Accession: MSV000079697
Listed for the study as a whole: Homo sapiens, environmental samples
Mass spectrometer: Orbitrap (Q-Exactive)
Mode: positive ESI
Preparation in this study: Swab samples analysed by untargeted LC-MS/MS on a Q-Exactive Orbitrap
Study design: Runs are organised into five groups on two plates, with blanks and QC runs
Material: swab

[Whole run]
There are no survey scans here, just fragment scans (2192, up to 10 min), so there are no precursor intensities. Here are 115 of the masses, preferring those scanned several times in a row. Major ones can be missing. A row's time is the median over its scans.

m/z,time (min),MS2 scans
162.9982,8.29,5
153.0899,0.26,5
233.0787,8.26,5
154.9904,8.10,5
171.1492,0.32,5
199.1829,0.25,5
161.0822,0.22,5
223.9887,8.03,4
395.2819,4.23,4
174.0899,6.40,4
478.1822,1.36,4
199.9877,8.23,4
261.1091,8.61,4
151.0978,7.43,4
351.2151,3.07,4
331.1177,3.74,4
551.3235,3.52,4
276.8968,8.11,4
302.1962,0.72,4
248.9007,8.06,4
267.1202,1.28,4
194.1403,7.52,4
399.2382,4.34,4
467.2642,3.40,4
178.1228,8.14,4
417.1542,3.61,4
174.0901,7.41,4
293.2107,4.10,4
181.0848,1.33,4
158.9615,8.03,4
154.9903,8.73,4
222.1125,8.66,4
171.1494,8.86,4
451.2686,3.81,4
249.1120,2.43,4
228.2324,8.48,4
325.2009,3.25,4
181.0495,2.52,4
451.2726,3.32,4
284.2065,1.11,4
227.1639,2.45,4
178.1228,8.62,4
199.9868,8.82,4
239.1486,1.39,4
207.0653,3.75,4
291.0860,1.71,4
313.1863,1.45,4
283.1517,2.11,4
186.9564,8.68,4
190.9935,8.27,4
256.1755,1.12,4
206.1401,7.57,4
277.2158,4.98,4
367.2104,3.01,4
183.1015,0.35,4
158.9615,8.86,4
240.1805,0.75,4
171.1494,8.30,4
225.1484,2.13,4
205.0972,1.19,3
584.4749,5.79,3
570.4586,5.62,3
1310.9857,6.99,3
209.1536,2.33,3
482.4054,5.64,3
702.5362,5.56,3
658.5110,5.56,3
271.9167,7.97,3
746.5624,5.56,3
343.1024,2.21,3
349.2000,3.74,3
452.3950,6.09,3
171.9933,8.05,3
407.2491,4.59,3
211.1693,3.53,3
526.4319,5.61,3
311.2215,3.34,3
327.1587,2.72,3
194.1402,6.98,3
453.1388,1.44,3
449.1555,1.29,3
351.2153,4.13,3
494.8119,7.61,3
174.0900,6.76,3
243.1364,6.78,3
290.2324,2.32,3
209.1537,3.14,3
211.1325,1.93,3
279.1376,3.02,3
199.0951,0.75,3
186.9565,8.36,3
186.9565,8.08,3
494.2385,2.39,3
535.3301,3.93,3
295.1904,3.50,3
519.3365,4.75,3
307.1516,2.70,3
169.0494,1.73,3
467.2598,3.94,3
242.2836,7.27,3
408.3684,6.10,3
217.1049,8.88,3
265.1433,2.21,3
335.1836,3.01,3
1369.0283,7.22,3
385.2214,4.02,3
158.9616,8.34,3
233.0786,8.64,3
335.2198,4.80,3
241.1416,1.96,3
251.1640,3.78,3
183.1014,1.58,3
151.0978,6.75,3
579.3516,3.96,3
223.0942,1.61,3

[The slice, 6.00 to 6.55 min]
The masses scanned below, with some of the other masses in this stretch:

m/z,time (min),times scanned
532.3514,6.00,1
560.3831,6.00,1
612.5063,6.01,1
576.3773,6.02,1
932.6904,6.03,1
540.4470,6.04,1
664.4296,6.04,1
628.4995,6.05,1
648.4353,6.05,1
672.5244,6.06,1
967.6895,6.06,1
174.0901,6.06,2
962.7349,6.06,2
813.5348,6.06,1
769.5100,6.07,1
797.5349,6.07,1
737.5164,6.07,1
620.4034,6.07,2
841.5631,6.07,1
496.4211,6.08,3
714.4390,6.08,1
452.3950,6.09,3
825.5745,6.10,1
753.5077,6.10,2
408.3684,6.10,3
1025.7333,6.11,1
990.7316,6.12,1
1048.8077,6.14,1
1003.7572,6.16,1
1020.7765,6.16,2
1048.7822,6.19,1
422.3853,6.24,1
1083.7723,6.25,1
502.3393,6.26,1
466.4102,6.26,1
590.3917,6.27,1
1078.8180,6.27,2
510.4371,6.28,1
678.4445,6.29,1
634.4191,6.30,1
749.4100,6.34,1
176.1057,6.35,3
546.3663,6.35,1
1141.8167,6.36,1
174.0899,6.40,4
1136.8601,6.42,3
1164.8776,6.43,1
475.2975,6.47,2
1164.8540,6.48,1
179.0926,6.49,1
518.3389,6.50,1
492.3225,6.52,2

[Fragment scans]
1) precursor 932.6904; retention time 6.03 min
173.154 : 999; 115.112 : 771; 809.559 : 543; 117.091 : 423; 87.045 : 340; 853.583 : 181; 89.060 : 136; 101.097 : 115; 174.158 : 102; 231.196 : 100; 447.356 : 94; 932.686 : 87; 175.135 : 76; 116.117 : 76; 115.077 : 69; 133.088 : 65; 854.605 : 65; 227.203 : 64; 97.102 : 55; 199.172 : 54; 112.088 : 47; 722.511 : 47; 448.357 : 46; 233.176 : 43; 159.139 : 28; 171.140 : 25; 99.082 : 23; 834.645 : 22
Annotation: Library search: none. Formula: undetermined. Fragments with one fitting formula: 173.154 C10H21O2+, 117.091 C6H13O2+, 115.112 C7H15O+, 101.097 C6H13O+, 89.060 C4H9O2+, 87.045 C4H7O2+.

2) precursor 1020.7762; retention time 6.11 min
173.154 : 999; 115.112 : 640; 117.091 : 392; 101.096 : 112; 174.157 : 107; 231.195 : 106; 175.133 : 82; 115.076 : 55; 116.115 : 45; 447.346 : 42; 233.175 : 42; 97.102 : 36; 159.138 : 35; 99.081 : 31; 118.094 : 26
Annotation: Ion formula probably C52H110NO17+.
Peak formulas, by exact mass: 101.096 C6H13O+; 115.076 C6H11O2+; 115.112 C7H15O+; 117.091 C6H13O2+; 173.154 C10H21O2+; 175.133 C9H19O3+; 231.195 C13H27O3+; 233.175 C12H25O4+; 447.346 C28H47O4+
Candidates for C52H106O17 [M+NH4]+, with the chance of each: CCCCOCC(C)OCC(C)OCC(C)OCC(C)OCC(C)OCC(C)OCC(C)OCC(C)OCC(C)OCC(C)OCC(C)OCC(C)OCC(C)OCC(C)OCC(C)OCC(C)O, p=48%; other, p=52%

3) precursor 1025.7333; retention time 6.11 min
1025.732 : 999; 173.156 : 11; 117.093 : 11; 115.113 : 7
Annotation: Ion formula probably C52H106NaO17+. This ion alone may not settle the call.

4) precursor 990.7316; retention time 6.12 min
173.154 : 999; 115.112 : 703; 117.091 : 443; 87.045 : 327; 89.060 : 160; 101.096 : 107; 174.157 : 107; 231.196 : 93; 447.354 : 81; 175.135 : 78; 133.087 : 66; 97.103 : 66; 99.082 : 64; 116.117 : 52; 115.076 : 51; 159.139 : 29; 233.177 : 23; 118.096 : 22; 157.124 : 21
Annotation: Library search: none. Formula: undetermined. Fragments with one fitting formula: 173.154 C10H21O2+, 117.091 C6H13O2+, 115.112 C7H15O+, 101.096 C6H13O+, 89.060 C4H9O2+, 87.045 C4H7O2+. Often a marker: 89.060 (polyethylene glycol unit); isomers are possible.

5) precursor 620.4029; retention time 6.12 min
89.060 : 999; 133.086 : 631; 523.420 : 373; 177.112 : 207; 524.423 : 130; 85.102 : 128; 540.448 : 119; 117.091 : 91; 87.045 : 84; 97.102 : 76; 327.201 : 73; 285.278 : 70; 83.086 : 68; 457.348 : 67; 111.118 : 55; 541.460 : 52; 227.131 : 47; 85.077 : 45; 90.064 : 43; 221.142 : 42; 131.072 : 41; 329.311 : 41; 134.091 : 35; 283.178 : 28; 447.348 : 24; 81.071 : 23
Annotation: Likely CCCCCCCCCCCCCCOCCOCCOCCOCCOCCOCCOCCOS(=O)(=O)O or a close isomer (C28H58O11S, [M+NH4]+).
Peak formulas, by exact mass: 83.086 C6H11+; 85.102 C6H13+; 87.045 C4H7O2+; 89.060 C4H9O2+; 97.102 C7H13+; 117.091 C6H13O2+; 133.086 C6H13O3+; 177.112 C8H17O4+; 327.201 C14H31O8+; 523.420 C28H59O8+ loss of H3NO3S

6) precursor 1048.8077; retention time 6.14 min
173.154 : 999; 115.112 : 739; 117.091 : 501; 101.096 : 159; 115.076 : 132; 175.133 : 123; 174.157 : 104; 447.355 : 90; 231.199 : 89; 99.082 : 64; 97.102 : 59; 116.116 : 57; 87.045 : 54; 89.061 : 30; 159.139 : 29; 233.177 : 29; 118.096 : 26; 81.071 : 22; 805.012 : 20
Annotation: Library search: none. Formula: undetermined. Fragments with one fitting formula: 173.154 C10H21O2+, 117.091 C6H13O2+, 115.112 C7H15O+, 115.076 C6H11O2+, 101.096 C6H13O+.

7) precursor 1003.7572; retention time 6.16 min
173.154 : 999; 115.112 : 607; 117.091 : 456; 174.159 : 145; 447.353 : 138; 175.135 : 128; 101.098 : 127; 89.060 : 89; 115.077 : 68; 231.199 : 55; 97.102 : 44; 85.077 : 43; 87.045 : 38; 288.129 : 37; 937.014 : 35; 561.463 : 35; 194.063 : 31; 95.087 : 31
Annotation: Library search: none. Formula: undetermined. Fragments with one fitting formula: 173.154 C10H21O2+, 117.091 C6H13O2+, 115.112 C7H15O+.

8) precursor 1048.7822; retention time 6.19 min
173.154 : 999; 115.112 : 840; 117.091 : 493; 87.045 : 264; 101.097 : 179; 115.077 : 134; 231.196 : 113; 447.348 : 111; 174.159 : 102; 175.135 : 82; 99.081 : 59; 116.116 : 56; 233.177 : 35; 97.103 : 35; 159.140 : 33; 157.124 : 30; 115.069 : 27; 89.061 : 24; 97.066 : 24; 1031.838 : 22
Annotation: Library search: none. Formula: undetermined. Fragments with one fitting formula: 173.154 C10H21O2+, 117.091 C6H13O2+, 115.112 C7H15O+, 101.097 C6H13O+, 87.045 C4H7O2+.

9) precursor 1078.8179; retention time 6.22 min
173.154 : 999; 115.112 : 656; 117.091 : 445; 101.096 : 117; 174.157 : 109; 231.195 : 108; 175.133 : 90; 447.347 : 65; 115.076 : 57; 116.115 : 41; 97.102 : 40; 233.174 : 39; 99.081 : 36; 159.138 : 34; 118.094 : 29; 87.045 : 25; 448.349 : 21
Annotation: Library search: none. Formula: undetermined. Fragments with one fitting formula: 173.154 C10H21O2+, 117.091 C6H13O2+, 115.112 C7H15O+, 115.076 C6H11O2+, 101.096 C6H13O+.

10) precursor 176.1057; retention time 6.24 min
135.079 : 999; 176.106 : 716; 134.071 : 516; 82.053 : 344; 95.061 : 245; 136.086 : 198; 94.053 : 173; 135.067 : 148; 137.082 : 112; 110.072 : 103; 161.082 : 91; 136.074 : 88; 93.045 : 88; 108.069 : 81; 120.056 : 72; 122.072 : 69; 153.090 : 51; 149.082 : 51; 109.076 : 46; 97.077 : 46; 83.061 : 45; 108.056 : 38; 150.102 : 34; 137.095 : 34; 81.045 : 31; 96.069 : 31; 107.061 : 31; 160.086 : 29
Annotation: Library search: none. Formula: undetermined. Fragments with one fitting formula: 161.082 C8H9N4+, 149.082 C7H9N4+, 137.082 C6H9N4+, 135.067 C6H7N4+, 134.071 C7H8N3+, 122.072 C6H8N3+, 120.056 C6H6N3+, 110.072 C5H8N3+.

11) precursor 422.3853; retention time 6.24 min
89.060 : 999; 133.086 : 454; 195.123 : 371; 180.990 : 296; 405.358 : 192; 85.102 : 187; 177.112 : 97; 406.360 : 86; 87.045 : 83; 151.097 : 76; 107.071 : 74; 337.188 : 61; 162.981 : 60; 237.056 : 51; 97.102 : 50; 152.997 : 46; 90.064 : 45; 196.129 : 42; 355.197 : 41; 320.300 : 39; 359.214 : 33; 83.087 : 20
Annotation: [M+NH4]+ of C23H48O5; a weak lead is 2-[2-[2-(2-pentadecoxyethoxy)ethoxy]ethoxy]ethanol, CCCCCCCCCCCCCCCOCCOCCOCCOCCO or something close to it.
Peak formulas, by exact mass: 85.102 C6H13+; 87.045 C4H7O2+; 107.071 C4H11O3+; 151.097 C6H15O4+; 195.123 C8H19O5+; 405.358 C23H49O5+ loss of NH3

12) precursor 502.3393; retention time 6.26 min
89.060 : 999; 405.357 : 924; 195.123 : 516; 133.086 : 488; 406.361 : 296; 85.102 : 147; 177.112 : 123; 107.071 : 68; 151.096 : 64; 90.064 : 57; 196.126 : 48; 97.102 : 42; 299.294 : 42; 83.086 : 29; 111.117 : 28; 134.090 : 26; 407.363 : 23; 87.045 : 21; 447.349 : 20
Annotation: [M+NH4]+ of C23H48O8S; a weak lead is CCCCCCCCCCCCCCCOCCOCCOCCOCCOS(=O)(=O)O or something close to it.
Peak formulas, by exact mass: 85.102 C6H13+; 89.060 C4H9O2+; 97.102 C7H13+; 107.071 C4H11O3+; 133.086 C6H13O3+; 151.096 C6H15O4+; 177.112 C8H17O4+; 195.123 C8H19O5+; 299.294 C19H39O2+; 405.357 C23H49O5+ loss of H3NO3S

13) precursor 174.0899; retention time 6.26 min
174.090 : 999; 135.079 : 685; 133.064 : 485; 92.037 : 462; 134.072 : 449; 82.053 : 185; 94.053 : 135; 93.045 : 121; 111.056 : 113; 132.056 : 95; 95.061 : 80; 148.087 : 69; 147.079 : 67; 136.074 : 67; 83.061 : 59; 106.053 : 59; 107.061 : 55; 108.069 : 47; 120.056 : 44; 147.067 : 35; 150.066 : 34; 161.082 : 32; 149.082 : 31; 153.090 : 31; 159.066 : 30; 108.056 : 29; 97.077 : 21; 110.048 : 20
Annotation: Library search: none. Formula: undetermined. Fragments with one fitting formula: 147.067 C7H7N4+, 134.072 C7H8N3+, 132.056 C7H6N3+, 120.056 C6H6N3+, 107.061 C6H7N2+, 95.061 C5H7N2+, 83.061 C4H7N2+.

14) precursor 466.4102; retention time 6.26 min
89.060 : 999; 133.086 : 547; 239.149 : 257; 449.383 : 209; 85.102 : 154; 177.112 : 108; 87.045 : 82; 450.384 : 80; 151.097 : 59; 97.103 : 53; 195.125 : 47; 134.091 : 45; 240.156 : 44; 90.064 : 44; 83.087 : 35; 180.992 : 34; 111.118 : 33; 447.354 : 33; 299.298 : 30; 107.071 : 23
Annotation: [M+NH4]+ of C25H52O6; a weak lead is CCCCCCCCCCCCCCCOCCOCCOCCOCCOCCO or something close to it.
Peak formulas, by exact mass: 85.102 C6H13+; 87.045 C4H7O2+; 151.097 C6H15O4+; 239.149 C10H23O6+; 449.383 C25H53O6+ loss of NH3

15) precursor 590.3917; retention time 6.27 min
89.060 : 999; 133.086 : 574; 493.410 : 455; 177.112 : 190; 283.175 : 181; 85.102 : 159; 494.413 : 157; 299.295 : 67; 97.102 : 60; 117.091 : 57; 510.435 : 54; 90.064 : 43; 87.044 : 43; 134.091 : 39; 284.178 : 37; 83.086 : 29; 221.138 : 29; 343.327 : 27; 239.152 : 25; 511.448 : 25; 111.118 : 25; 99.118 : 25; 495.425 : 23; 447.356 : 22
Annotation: Ion formula probably C27H60NO10S+.
Peak formulas, by exact mass: 85.102 C6H13+; 87.044 C4H7O2+; 89.060 C4H9O2+; 97.102 C7H13+; 117.091 C6H13O2+; 133.086 C6H13O3+; 177.112 C8H17O4+; 283.175 C12H27O7+; 299.295 C19H39O2+; 493.410 C27H57O7+ loss of H3NO3S
Candidates for C27H56O10S [M+NH4]+, with the chance of each: CCCCCCCCCCCCCCCOCCOCCOCCOCCOCCOCCOS(=O)(=O)O, p=49%; other, p=51%

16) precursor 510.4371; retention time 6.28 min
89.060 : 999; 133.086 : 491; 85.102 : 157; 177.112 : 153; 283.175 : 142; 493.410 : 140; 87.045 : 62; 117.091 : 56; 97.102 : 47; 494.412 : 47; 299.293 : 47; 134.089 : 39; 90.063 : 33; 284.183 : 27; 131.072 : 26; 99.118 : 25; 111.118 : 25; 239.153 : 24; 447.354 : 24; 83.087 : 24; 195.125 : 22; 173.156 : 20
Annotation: [M+NH4]+ of C27H56O7; a weak lead is CCCCCCCCCCCCCCCOCCOCCOCCOCCOCCOCCO or something close to it.
Peak formulas, by exact mass: 85.102 C6H13+; 87.045 C4H7O2+; 97.102 C7H13+; 117.091 C6H13O2+; 283.175 C12H27O7+; 493.410 C27H57O7+ loss of NH3

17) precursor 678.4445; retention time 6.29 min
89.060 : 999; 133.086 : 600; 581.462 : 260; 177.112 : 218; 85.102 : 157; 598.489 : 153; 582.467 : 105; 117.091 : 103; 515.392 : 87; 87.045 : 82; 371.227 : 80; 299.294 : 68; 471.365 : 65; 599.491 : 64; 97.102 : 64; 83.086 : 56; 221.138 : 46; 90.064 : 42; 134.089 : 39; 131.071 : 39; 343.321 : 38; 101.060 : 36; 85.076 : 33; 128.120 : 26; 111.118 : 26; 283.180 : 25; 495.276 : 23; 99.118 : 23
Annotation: Likely formula C31H64O12S ([M+NH4]+, ion C31H68NO12S+).
Peak formulas, by exact mass: 83.086 C6H11+; 85.102 C6H13+; 87.045 C4H7O2+; 89.060 C4H9O2+; 97.102 C7H13+; 117.091 C6H13O2+; 133.086 C6H13O3+; 177.112 C8H17O4+; 221.138 C10H21O5+; 299.294 C19H39O2+; 581.462 C31H65O9+ loss of H3NO3S
Candidates for C31H64O12S [M+NH4]+, with the chance of each: CCCCCCCCCCCCCCCOCCOCCOCCOCCOCCOCCOCCOCCOS(=O)(=O)O (in silico), p=17%; other, p=83%

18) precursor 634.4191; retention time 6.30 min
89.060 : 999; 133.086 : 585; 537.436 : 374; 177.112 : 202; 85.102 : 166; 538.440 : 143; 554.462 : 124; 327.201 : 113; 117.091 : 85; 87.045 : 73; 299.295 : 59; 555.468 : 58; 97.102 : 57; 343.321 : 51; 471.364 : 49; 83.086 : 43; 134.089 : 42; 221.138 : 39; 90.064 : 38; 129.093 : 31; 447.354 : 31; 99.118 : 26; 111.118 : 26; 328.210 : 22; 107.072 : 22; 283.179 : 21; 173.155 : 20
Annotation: Likely formula C29H60O11S ([M+NH4]+, ion C29H64NO11S+).
Peak formulas, by exact mass: 83.086 C6H11+; 85.102 C6H13+; 87.045 C4H7O2+; 89.060 C4H9O2+; 97.102 C7H13+; 117.091 C6H13O2+; 133.086 C6H13O3+; 177.112 C8H17O4+; 299.295 C19H39O2+; 327.201 C14H31O8+; 343.321 C21H43O3+; 537.436 C29H61O8+ loss of H3NO3S
Candidates for C29H60O11S [M+NH4]+, with the chance of each: CCCCCCCCCCCCCCCOCCOCCOCCOCCOCCOCCOCCOS(=O)(=O)O (in silico), p=15%; other, p=85%

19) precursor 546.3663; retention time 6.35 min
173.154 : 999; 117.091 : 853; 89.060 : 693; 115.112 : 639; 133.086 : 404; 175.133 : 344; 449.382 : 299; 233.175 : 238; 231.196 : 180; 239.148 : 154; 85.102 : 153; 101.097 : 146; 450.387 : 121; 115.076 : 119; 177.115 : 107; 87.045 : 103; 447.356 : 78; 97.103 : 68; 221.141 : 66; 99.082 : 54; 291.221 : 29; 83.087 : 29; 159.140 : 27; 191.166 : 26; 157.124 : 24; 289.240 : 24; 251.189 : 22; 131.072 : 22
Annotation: Likely formula C25H52O9S ([M+NH4]+, ion C25H56NO9S+). Class: Organic sulfuric acids and derivatives. A better scan would help confirm this.
Peak formulas, by exact mass: 85.102 C6H13+; 87.045 C4H7O2+; 89.060 C4H9O2+; 101.097 C6H13O+; 115.076 C6H11O2+; 115.112 C7H15O+; 117.091 C6H13O2+; 133.086 C6H13O3+; 173.154 C10H21O2+; 175.133 C9H19O3+; 177.115 C11H15NO+•; 231.196 C13H27O3+; 233.175 C12H25O4+; 239.148 C10H23O6+
Candidates for C25H52O9S [M+NH4]+, with the chance of each: CCCCCCCCCCCCCCCOCCOCCOCCOCCOCCOS(=O)(=O)O, p=38%; other, p=62%

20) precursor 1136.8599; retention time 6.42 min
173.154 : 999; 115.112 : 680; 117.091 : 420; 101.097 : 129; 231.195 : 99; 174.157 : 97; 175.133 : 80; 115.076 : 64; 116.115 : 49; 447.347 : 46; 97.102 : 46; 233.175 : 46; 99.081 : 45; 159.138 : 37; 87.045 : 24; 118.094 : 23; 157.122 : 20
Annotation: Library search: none. Formula: undetermined. Fragments with one fitting formula: 173.154 C10H21O2+, 117.091 C6H13O2+, 115.112 C7H15O+, 115.076 C6H11O2+, 101.097 C6H13O+.

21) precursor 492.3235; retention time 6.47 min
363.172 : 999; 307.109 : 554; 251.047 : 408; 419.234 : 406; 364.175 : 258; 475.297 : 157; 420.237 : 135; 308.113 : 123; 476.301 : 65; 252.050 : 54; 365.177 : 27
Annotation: [M+NH4]+ of C28H43O4P; best candidate, uncertain: bis(2,4-ditert-butylphenyl) hydrogen phosphate, CC(C)(C)c1ccc(OP(=O)(O)Oc2ccc(C(C)(C)C)cc2C(C)(C)C)c(C(C)(C)C)c1. Class: Organic phosphoric acids and derivatives.
Peak formulas, by exact mass: 251.047 C12H12O4P+; 307.109 C16H20O4P+; 363.172 C20H28O4P+; 419.234 C24H36O4P+ loss of C4H11N; 475.297 C28H44O4P+ loss of NH3
Candidates for C28H43O4P [M+NH4]+, with the chance of each: bis(2,4-ditert-butylphenyl) hydrogen phosphate, CC(C)(C)c1ccc(OP(=O)(O)Oc2ccc(C(C)(C)C)cc2C(C)(C)C)c(C(C)(C)C)c1, p=64%; bis(2,6-ditert-butylphenyl) hydrogen phosphate, CC(C)(C)c1cccc(C(C)(C)C)c1OP(=O)(O)Oc1c(C(C)(C)C)cccc1C(C)(C)C, p=4%; bis(3,5-ditert-butylphenyl) hydrogen phosphate, CC(C)(C)c1cc(OP(=O)(O)Oc2cc(C(C)(C)C)cc(C(C)(C)C)c2)cc(C(C)(C)C)c1, p=3%; other, p=29%

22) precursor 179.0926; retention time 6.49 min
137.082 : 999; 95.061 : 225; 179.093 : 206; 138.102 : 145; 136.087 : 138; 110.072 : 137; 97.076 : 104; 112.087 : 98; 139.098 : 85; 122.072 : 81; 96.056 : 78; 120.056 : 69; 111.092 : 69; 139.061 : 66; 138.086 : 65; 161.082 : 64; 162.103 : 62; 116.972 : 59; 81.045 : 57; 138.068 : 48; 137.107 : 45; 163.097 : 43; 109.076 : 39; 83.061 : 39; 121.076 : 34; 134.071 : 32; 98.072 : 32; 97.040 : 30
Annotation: Likely formula C8H10N4O ([M+H]+, ion C8H11N4O+).
Peak formulas, by exact mass: 81.045 C4H5N2+ loss of C4H6N2O; 95.061 C5H7N2+ loss of C3H4N2O; 96.056 C4H6N3+ loss of C4H5NO; 97.076 C5H9N2+ loss of C3H2N2O; 110.072 C5H8N3+ loss of C3H3NO; 111.092 C6H11N2+ loss of C2N2O; 112.087 C5H10N3+ loss of C3HNO; 120.056 C6H6N3+ loss of C2H5NO; 122.072 C6H8N3+ loss of C2H3NO; 136.087 C7H10N3+ loss of HNCO; 137.082 C6H9N4+ loss of C2H2O; 139.061 C5H7N4O+ loss of C3H4; 161.082 C8H9N4+ loss of H2O; 179.093 C8H11N4O+ (precursor)

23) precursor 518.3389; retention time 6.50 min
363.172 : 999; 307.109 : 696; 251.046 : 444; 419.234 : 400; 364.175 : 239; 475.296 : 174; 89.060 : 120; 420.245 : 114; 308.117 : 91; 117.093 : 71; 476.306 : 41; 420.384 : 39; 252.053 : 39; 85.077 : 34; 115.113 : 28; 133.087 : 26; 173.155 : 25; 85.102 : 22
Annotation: Ion formula probably C30H49NO4P+.
Peak formulas, by exact mass: 251.046 C12H12O4P+; 307.109 C16H20O4P+; 363.172 C20H28O4P+; 419.234 C24H36O4P+ loss of C6H13N; 475.296 C28H44O4P+ loss of C2H5N
Candidates for C30H45O4P [M+NH4]+, with the chance of each: C=COP(=O)(Oc1ccc(C(C)(C)C)cc1C(C)(C)C)Oc1ccc(C(C)(C)C)cc1C(C)(C)C (in silico), p=18%; other, p=82%

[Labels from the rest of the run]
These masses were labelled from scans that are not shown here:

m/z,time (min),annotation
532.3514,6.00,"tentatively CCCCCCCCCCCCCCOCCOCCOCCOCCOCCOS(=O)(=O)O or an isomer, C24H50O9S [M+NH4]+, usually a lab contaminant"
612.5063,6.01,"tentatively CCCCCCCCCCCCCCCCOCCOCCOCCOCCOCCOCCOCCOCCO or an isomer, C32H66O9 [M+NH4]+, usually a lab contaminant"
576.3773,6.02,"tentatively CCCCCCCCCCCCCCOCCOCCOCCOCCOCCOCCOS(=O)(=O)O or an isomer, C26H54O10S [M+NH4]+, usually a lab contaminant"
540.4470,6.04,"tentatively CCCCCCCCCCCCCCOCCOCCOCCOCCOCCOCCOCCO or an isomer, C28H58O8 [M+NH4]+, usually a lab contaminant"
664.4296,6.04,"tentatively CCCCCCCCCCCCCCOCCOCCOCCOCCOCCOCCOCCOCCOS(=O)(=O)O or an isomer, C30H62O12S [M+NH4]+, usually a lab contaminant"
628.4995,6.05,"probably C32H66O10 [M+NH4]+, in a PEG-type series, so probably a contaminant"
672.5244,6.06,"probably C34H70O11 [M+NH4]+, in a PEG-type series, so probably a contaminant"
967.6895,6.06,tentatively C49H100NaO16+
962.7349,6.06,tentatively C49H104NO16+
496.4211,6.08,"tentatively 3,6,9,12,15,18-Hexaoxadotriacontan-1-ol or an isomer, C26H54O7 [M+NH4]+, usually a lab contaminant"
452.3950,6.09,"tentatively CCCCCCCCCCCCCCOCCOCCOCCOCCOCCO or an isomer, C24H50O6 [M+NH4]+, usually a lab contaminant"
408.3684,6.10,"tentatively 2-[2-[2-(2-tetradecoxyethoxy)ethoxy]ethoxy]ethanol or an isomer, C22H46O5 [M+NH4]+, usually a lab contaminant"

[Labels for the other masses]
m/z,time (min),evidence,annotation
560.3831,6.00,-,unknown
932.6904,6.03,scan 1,unknown
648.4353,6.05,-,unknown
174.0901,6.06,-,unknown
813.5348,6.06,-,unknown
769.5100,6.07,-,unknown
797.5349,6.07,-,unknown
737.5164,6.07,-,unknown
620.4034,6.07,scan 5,"likely CCCCCCCCCCCCCCOCCOCCOCCOCCOCCOCCOCCOS(=O)(=O)O or an isomer, C28H58O11S [M+NH4]+, usually a lab contaminant"
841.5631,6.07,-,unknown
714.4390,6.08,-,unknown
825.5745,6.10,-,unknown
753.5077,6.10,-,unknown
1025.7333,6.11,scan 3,tentatively C52H106NaO17+
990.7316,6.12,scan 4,unknown
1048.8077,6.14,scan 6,unknown
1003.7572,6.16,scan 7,unknown
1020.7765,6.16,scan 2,tentatively C52H110NO17+
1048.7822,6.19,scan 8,unknown
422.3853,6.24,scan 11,"tentatively 2-[2-[2-(2-pentadecoxyethoxy)ethoxy]ethoxy]ethanol or an isomer, C23H48O5 [M+NH4]+, usually a lab contaminant"
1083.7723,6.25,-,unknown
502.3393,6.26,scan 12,"tentatively CCCCCCCCCCCCCCCOCCOCCOCCOCCOS(=O)(=O)O or an isomer, C23H48O8S [M+NH4]+, usually a lab contaminant"
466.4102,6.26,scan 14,"tentatively CCCCCCCCCCCCCCCOCCOCCOCCOCCOCCO or an isomer, C25H52O6 [M+NH4]+, usually a lab contaminant"
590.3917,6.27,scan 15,"tentatively C27H60NO10S+, in a PEG-type series, so probably a contaminant"
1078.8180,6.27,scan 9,unknown
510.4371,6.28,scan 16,"tentatively CCCCCCCCCCCCCCCOCCOCCOCCOCCOCCOCCO or an isomer, C27H56O7 [M+NH4]+, usually a lab contaminant"
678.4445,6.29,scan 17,"probably C31H64O12S [M+NH4]+, in a PEG-type series, so probably a contaminant"
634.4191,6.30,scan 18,"probably C29H60O11S [M+NH4]+, in a PEG-type series, so probably a contaminant"
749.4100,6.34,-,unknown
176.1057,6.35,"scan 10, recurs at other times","unknown (perhaps background, or a peak's tail)"
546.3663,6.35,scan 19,"probably C25H52O9S [M+NH4]+, in a PEG-type series, so probably a contaminant"
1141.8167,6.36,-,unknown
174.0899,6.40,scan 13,unknown
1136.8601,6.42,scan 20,unknown
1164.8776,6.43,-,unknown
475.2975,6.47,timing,"probably [M+H]+ of the molecule that gives 492.3225 (C28H43O4P), usually a lab contaminant"
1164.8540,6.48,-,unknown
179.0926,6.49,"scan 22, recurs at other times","probably C8H10N4O [M+H]+ (perhaps background, or a peak's tail)"
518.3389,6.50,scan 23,tentatively C30H49NO4P+
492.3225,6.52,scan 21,"tentatively bis(2,4-ditert-butylphenyl) hydrogen phosphate, C28H43O4P [M+NH4]+, usually a lab contaminant"

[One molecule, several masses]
- At 6.52 min, 2 masses probably come from one molecule, tentatively bis(2,4-ditert-butylphenyl) hydrogen phosphate (C28H43O4P), usually a lab contaminant: 492.3225 [M+NH4]+ and 475.2975 [M+H]+.